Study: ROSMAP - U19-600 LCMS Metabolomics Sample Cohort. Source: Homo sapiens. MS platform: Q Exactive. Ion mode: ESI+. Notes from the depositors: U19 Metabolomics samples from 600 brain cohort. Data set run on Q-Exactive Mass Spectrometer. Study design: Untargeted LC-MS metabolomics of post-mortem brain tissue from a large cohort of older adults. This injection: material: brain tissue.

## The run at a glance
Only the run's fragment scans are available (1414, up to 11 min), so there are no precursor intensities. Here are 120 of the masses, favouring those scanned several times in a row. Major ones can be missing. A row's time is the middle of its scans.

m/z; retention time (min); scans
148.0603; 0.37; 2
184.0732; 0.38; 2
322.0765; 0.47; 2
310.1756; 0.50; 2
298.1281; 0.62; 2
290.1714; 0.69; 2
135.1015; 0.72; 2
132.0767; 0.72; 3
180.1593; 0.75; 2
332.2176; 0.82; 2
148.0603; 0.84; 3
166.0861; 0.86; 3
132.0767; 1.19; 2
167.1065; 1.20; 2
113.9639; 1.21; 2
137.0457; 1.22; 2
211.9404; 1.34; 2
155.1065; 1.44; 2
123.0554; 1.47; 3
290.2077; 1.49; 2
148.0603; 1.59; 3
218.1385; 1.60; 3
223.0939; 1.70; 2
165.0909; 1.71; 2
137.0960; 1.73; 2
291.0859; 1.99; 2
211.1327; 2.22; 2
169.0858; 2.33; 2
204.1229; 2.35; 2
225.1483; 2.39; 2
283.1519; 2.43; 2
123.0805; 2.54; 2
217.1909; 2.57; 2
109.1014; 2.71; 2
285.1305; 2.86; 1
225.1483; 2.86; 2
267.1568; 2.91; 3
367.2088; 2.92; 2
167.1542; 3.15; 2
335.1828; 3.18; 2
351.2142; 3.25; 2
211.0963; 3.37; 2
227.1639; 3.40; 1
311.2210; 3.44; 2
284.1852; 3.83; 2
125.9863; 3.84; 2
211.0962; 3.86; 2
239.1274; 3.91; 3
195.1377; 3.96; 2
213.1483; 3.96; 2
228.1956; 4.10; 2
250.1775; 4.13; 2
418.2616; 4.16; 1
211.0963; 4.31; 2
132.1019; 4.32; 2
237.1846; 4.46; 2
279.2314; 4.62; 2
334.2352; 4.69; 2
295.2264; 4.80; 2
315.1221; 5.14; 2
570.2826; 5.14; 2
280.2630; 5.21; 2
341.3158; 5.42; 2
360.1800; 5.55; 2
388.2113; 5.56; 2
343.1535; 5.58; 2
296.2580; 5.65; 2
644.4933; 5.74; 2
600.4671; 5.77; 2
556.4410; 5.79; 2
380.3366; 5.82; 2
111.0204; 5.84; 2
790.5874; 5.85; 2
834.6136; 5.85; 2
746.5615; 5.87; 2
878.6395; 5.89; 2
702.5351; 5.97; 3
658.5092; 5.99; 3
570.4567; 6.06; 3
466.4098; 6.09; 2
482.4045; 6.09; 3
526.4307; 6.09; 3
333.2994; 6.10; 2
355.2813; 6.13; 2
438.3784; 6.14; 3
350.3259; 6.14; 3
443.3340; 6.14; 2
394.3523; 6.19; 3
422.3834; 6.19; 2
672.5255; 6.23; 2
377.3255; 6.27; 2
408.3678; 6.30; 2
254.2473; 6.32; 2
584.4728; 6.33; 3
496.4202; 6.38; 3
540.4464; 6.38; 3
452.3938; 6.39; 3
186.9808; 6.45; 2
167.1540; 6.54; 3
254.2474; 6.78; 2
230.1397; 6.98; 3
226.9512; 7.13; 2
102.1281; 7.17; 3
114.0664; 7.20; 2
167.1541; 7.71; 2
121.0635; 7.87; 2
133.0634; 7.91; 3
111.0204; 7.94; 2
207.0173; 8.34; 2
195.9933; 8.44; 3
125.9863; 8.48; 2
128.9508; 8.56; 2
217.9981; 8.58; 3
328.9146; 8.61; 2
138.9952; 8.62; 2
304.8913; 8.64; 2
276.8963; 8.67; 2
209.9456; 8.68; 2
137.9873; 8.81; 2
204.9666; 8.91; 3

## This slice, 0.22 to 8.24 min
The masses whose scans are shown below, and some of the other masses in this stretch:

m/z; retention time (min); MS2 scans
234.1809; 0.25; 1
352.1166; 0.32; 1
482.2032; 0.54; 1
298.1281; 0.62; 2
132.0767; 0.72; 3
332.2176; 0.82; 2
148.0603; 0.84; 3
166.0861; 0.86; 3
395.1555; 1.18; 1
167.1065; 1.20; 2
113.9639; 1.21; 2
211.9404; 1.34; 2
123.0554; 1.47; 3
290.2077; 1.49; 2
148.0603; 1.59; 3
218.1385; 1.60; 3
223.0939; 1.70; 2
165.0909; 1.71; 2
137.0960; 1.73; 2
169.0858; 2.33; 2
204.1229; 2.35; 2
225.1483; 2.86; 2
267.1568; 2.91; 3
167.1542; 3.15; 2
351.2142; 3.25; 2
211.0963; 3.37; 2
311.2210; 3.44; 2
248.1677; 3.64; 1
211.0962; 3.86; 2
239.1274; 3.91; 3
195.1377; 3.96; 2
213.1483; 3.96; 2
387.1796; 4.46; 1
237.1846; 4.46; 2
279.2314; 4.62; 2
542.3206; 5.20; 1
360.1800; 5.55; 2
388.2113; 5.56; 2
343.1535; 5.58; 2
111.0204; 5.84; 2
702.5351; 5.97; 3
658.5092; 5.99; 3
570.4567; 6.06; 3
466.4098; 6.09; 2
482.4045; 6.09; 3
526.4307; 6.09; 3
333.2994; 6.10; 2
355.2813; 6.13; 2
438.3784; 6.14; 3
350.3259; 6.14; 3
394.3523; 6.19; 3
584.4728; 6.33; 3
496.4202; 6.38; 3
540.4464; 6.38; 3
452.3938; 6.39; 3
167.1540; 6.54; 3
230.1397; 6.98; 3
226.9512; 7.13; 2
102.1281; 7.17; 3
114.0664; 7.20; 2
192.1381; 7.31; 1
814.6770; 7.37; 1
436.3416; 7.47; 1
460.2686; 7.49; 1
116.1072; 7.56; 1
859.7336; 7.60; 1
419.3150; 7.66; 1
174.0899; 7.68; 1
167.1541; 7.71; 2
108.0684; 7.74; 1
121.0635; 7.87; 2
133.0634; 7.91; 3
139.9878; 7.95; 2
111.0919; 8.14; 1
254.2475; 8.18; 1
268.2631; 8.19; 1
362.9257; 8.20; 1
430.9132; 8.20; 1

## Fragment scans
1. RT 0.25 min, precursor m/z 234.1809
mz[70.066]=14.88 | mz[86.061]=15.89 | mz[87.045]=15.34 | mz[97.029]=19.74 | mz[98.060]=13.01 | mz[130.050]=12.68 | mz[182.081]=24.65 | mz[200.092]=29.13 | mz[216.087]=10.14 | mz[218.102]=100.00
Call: Ion formula probably C10H24N3O3+. Another ion of the same compound would help confirm this. Much of the strong signal is not assigned to this ion.

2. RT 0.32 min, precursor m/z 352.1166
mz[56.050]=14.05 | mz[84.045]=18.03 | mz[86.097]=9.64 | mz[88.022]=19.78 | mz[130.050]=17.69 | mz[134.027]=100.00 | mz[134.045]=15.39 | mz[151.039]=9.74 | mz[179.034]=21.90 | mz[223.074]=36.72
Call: C12H22N3O7S+; most likely C12H21N3O7S as [M+H]+. No structure assigned. Likely class: Carboxylic acids and derivatives. A better scan would help confirm this.
Fragment ions:
  56.050 = C3H6N+
  84.045 = C4H6NO+
  86.097 = C5H12N+
  88.022 = C3H6NS+
  130.050 = C5H8NO3+
  134.027 = C4H8NO2S+
  134.045 = C4H8NO4+
  151.039 = C8H7O3+
  179.034 = C9H7O4+
  223.074 = C7H15N2O4S+
Possible structures for C12H21N3O7S [M+H]+ (probability):
  0.10 NC(CCC(=O)NC(CCSCC(N)C(=O)O)C(=O)O)C(=O)O (in silico)
  0.90 not listed

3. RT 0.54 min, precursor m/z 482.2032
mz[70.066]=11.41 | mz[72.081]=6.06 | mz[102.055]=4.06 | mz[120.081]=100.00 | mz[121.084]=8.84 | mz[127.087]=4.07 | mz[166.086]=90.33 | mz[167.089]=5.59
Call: By mass alone: 120.081 C8H10N+, 72.081 C4H10N+. Often a marker: 120.081 (phenylalanine immonium); isomers are possible. No formula scored well. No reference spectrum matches.

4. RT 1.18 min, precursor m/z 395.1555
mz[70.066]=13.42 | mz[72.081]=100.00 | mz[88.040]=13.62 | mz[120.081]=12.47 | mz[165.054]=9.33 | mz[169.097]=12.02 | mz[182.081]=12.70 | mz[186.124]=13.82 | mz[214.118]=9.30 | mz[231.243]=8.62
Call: By mass alone: 120.081 C8H10N+, 88.040 C3H6NO2+, 72.081 C4H10N+. No formula scored well. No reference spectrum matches.

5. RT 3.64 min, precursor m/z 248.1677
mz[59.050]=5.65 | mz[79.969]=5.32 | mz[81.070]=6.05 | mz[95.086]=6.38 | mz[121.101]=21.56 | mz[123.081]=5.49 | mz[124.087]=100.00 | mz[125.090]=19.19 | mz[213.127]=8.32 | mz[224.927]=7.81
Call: Composition C12H26NO2S+; not identified further. A better scan would help confirm this.

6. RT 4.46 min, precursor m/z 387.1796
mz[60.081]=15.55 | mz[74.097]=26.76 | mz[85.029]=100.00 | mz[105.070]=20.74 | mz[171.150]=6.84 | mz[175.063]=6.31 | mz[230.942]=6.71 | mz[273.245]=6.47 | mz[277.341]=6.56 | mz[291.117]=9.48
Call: Ion formula probably C22H27O6+.
Fragment ions:
  85.029 = C4H5O2+
  105.070 = C8H9+

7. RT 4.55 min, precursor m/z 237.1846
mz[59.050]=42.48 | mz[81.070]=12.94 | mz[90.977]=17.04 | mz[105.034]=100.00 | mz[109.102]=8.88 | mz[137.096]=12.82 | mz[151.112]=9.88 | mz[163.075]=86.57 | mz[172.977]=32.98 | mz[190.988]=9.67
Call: C15H25O2+; most likely C15H24O2 as [M+H]+. No structure assigned. A better scan would help confirm this.
Fragment ions:
  59.050 = C3H7O+
  81.070 = C6H9+
  105.034 = C7H5O+
  109.102 = C8H13+
  137.096 = C9H13O+
  151.112 = C10H15O+ (loss of C5H10O)

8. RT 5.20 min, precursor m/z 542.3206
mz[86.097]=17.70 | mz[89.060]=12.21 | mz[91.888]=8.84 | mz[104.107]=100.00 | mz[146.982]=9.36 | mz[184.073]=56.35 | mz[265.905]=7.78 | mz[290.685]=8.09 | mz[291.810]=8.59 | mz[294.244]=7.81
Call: C26H50NNaO7P+; most likely C26H50NO7P as [M+Na]+. No structure assigned. Likely class: Glycerophospholipids. Another ion of the same compound would help confirm this.
Fragment ions:
  86.097 = C5H12N+
  104.107 = C5H14NO+
  146.982 = C2H5NaO4P+
  294.244 = C18H32NO2+

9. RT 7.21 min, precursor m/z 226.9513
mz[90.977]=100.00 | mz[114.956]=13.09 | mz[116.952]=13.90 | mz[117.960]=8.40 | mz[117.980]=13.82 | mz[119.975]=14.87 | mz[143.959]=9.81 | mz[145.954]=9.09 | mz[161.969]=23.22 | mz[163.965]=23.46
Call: Likely salt cluster ion.

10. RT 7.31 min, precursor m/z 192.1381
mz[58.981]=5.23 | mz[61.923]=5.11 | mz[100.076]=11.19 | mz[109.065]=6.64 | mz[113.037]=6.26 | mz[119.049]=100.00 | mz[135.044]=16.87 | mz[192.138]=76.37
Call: Likely DEET, CCN(CC)C(=O)c1cccc(C)c1 (C12H17NO, [M+H]+).
Fragment ions:
  100.076 = C5H10NO+ (loss of C7H8)
  109.065 = C7H9O+ (loss of C5H9N)
  119.049 = C8H7O+ (loss of C4H11N)
  192.138 = precursor
Possible structures for C12H17NO [M+H]+ (probability):
  0.89 DEET, CCN(CC)C(=O)c1cccc(C)c1
  0.03 N,N-diethyl-4-methylbenzamide, CCN(CC)C(=O)c1ccc(C)cc1
  0.08 not listed

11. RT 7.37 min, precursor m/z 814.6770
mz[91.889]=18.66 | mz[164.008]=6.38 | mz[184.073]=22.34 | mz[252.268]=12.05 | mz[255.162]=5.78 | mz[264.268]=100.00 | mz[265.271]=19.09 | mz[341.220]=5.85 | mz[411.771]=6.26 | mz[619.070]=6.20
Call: Likely the lipid HexCer 41:1;O3 (C47H91NO9, [M+H]+).
Fragment ions:
  252.268 = C17H34N+
  264.268 = C18H34N+

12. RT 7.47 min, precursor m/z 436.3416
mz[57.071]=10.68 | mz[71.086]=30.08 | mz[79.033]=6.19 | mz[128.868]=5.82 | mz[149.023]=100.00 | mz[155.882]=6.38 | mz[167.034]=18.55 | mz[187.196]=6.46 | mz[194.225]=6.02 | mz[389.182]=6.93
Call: C26H46NO4+; most likely C26H42O4 as [M+NH4]+. No structure assigned. Likely class: Benzene and substituted derivatives.
Fragment ions:
  57.071 = C4H9+
  71.086 = C5H11+
  149.023 = C8H5O3+
  167.034 = C8H7O4+
Possible structures for C26H42O4 [M+NH4]+ (probability):
  0.11 Dinonyl phthalate, CCCCCCCCCOC(=O)c1ccccc1C(=O)OCCCCCCCCC
  0.05 Octyl decyl phthalate, CCCCCCCCCCOC(=O)c1ccccc1C(=O)OCCCCCCCC
  0.04 1-O-heptyl 2-O-undecyl benzene-1,2-dicarboxylate, CCCCCCCCCCCOC(=O)c1ccccc1C(=O)OCCCCCCC
  0.03 bis(2-ethylheptyl) benzene-1,2-dicarboxylate, CCCCCC(CC)COC(=O)c1ccccc1C(=O)OCC(CC)CCCCC
  0.77 not listed

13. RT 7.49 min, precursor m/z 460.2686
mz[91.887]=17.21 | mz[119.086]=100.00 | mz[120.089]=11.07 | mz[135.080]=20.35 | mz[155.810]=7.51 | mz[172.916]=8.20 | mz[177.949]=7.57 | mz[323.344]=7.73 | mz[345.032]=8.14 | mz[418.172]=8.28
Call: Ion formula probably C26H38NO6+. A better scan would help confirm this.
Fragment ions:
  119.086 = C9H11+
  135.080 = C9H11O+

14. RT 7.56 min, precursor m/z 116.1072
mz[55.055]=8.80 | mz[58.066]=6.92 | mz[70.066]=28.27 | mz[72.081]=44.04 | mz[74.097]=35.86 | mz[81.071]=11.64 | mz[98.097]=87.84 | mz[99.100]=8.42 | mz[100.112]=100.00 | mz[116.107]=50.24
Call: Composition C6H14NO+; not identified further. Likely class: Organooxygen compounds.
Fragment ions:
  55.055 = C4H7+ (loss of C2H7NO)
  58.066 = C3H8N+ (loss of C3H6O)
  70.066 = C4H8N+ (loss of C2H6O)
  72.081 = C4H10N+ (loss of C2H4O)
  74.097 = C4H12N+ (loss of C2H2O)
  81.071 = C6H9+ (loss of H2O + NH3)
  98.097 = C6H12N+ (loss of H2O)
  116.107 = precursor

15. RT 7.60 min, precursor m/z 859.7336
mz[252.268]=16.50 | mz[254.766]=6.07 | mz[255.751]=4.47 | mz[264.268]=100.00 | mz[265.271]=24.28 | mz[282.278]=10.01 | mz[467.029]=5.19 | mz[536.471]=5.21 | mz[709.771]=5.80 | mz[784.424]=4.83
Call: Tentatively the lipid HexCer 43:1;O3 (C49H95NO9, [M+NH4]+).
Fragment ions:
  252.268 = C17H34N+
  264.268 = C18H34N+

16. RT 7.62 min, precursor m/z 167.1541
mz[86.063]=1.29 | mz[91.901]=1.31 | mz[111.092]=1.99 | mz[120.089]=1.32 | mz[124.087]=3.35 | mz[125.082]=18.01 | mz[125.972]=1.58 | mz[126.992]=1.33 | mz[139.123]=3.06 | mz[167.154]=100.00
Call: Ion formula probably C10H19N2+. A better scan would help confirm this.

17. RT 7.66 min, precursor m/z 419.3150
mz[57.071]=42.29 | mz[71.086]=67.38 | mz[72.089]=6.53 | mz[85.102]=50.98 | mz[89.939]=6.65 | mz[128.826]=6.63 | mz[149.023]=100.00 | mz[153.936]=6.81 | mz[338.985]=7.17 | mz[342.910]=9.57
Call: Tentative formulas, best first: C26H43O4+, score 0.81. If right, neutral C26H42O4, [M+H]+. If C26H43O4+: peaks explained: 149.023 C8H5O3+, 85.102 C6H13+, 71.086 C5H11+, 57.071 C4H9+. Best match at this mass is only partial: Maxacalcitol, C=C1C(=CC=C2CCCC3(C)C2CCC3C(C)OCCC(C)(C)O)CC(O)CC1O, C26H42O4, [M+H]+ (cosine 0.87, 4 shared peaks).

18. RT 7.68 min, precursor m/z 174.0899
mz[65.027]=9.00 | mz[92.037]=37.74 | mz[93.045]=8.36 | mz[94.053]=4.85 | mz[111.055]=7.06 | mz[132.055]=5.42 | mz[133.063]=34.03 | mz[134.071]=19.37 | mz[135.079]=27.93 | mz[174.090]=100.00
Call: By mass alone: 134.071 C7H8N3+, 132.055 C7H6N3+. No formula scored well. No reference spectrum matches.

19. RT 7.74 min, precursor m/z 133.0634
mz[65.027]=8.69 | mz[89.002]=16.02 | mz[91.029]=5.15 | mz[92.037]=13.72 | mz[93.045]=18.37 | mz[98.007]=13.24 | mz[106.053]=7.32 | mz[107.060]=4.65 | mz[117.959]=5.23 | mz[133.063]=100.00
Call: Mass differences fit HCN to 106.053. By mass alone: 93.045 C5H5N2+, 91.029 C5H3N2+. No formula scored well. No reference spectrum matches.

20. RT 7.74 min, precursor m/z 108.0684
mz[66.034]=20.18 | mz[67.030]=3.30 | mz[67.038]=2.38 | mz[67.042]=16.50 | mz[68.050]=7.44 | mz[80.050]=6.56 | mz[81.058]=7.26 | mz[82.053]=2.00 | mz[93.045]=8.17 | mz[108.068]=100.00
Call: Mass differences fit HCN to 81.058. By mass alone: 93.045 C5H5N2+, 80.050 C5H6N+. No formula scored well. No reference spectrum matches.

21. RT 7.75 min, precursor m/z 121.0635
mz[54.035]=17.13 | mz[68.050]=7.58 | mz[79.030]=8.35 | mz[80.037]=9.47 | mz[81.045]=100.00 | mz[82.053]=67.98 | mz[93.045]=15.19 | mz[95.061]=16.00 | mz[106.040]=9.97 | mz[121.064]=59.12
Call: By mass alone: 106.040 C5H4N3+, 93.045 C5H5N2+, 81.045 C4H5N2+, 79.030 C4H3N2+. No formula scored well. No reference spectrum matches.

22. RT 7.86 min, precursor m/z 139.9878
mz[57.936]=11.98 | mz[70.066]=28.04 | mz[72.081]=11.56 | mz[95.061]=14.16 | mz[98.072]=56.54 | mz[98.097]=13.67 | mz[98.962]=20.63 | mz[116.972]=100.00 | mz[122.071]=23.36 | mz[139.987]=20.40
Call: Likely inorganic or metal-containing ion. A better scan would help confirm this.

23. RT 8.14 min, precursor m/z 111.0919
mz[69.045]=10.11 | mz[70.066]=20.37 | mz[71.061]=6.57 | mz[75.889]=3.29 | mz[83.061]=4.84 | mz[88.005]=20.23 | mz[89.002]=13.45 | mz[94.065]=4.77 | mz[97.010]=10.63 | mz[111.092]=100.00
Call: Composition C6H11N2+; not identified further.

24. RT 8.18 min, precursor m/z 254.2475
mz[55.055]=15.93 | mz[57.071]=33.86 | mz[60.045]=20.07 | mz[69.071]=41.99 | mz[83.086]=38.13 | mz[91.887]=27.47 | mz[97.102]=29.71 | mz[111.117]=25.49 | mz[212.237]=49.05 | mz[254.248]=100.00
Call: C16H32NO+; most likely C16H31NO as [M+H]+. No structure assigned.
Fragment ions:
  55.055 = C4H7+
  57.071 = C4H9+
  60.045 = C2H6NO+
  69.071 = C5H9+
  83.086 = C6H11+
  97.102 = C7H13+
  111.117 = C8H15+
  212.237 = C14H30N+ (loss of C2H2O)
  254.248 = precursor

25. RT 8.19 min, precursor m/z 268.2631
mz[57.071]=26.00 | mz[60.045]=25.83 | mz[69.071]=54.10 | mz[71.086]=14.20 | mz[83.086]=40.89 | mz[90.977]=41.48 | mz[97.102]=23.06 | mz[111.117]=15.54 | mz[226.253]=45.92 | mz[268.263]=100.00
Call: Ion formula probably C17H34NO+.
Fragment ions:
  57.071 = C4H9+
  60.045 = C2H6NO+
  69.071 = C5H9+
  71.086 = C5H11+
  83.086 = C6H11+
  97.102 = C7H13+
  111.117 = C8H15+
  226.253 = C15H32N+ (loss of C2H2O)
  268.263 = precursor

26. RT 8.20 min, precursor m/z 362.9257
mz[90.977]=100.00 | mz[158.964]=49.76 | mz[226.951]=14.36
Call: Likely salt cluster ion.

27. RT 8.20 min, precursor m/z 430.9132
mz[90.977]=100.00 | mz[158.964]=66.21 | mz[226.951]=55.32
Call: Likely salt cluster ion.

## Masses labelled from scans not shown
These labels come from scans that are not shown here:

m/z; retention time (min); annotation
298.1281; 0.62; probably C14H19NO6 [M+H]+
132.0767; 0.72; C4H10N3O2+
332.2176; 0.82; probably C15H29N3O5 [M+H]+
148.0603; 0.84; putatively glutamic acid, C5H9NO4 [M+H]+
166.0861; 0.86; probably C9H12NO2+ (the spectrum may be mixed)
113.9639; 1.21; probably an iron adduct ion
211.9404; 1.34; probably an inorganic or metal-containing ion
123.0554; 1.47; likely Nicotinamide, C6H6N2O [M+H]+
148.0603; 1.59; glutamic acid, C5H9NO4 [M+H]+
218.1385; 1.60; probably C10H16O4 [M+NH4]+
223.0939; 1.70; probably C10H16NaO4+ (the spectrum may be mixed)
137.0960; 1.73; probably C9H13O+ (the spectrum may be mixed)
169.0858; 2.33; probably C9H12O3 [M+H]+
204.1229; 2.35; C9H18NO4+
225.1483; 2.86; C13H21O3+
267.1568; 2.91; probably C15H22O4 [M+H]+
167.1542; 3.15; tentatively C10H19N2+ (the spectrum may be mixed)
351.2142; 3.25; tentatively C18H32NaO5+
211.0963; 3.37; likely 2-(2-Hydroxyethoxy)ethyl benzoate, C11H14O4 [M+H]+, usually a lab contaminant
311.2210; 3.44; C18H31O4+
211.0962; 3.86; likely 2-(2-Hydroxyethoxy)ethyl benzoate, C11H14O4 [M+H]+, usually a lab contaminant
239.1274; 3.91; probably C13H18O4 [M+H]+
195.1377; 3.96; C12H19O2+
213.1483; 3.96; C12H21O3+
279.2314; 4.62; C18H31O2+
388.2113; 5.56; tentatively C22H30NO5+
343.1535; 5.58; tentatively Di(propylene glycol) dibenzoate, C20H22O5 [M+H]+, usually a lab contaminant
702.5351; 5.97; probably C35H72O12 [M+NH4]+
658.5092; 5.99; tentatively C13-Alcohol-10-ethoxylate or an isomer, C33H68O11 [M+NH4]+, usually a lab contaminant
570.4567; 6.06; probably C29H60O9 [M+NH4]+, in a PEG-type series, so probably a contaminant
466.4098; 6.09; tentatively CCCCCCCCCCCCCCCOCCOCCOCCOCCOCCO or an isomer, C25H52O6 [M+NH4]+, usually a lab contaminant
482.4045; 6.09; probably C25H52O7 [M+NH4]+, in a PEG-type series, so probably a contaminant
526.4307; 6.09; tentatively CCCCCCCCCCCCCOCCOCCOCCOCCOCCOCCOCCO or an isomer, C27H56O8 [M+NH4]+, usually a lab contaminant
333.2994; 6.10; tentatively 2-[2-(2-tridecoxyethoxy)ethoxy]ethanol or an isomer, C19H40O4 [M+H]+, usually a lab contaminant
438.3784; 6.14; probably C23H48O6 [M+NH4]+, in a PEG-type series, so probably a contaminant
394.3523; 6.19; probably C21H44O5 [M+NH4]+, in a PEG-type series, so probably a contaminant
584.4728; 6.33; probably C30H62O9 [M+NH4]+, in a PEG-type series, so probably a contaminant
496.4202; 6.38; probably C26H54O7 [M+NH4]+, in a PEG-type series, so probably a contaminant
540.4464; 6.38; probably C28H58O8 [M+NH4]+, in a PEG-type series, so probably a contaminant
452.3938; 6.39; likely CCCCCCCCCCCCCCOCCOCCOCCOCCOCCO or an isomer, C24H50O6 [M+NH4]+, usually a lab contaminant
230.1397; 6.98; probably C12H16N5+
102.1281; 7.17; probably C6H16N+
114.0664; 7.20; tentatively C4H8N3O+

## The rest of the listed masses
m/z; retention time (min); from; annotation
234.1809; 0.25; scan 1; tentatively C10H24N3O3+ (the spectrum may be mixed)
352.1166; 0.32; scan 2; probably C12H21N3O7S [M+H]+
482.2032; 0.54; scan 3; not assigned
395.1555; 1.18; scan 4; not assigned
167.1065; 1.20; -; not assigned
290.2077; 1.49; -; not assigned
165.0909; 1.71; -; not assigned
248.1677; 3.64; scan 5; probably C12H26NO2S+
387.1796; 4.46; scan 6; tentatively C22H27O6+
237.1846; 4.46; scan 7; probably C15H24O2 [M+H]+
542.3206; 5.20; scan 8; probably C26H50NO7P [M+Na]+
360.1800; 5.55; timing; probably [M+NH4]+ of the molecule that gives 343.1535 (tentatively Di(propylene glycol) dibenzoate), usually a lab contaminant
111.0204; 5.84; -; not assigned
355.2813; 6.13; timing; probably [M+Na]+ of the molecule that gives 333.2994 (tentatively 2-[2-(2-tridecoxyethoxy)ethoxy]ethanol or an isomer), usually a lab contaminant
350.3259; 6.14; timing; probably [M+NH4]+ of the molecule that gives 333.2994 (tentatively 2-[2-(2-tridecoxyethoxy)ethoxy]ethanol or an isomer), usually a lab contaminant
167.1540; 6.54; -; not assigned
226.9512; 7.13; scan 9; probably a salt cluster ion
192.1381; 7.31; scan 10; likely DEET, C12H17NO [M+H]+
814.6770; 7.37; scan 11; likely HexCer 41:1;O3, C47H91NO9 [M+H]+
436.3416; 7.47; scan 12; probably C26H42O4 [M+NH4]+
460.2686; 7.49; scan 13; tentatively C26H38NO6+
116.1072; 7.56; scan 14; C6H14NO+
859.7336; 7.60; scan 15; tentatively HexCer 43:1;O3, C49H95NO9 [M+NH4]+
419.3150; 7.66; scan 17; not assigned
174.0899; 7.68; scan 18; not assigned
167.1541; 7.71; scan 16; tentatively C10H19N2+
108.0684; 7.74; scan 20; not assigned
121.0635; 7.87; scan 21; not assigned
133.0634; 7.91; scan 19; not assigned
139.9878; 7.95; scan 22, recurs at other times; probably an inorganic or metal-containing ion (perhaps background, or a peak's tail)
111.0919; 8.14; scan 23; probably C6H11N2+
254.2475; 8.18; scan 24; probably C16H31NO [M+H]+
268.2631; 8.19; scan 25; tentatively C17H34NO+
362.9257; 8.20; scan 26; probably a salt cluster ion
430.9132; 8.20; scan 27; probably a salt cluster ion

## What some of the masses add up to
- At 5.58 min, 2 masses probably come from one molecule, tentatively Di(propylene glycol) dibenzoate (C20H22O5), usually a lab contaminant: 343.1535 [M+H]+ and 360.1800 [M+NH4]+.
- At 6.10 min, 3 masses probably come from one molecule, tentatively 2-[2-(2-tridecoxyethoxy)ethoxy]ethanol or an isomer (C19H40O4), usually a lab contaminant: 333.2994 [M+H]+, 355.2813 [M+Na]+ and 350.3259 [M+NH4]+.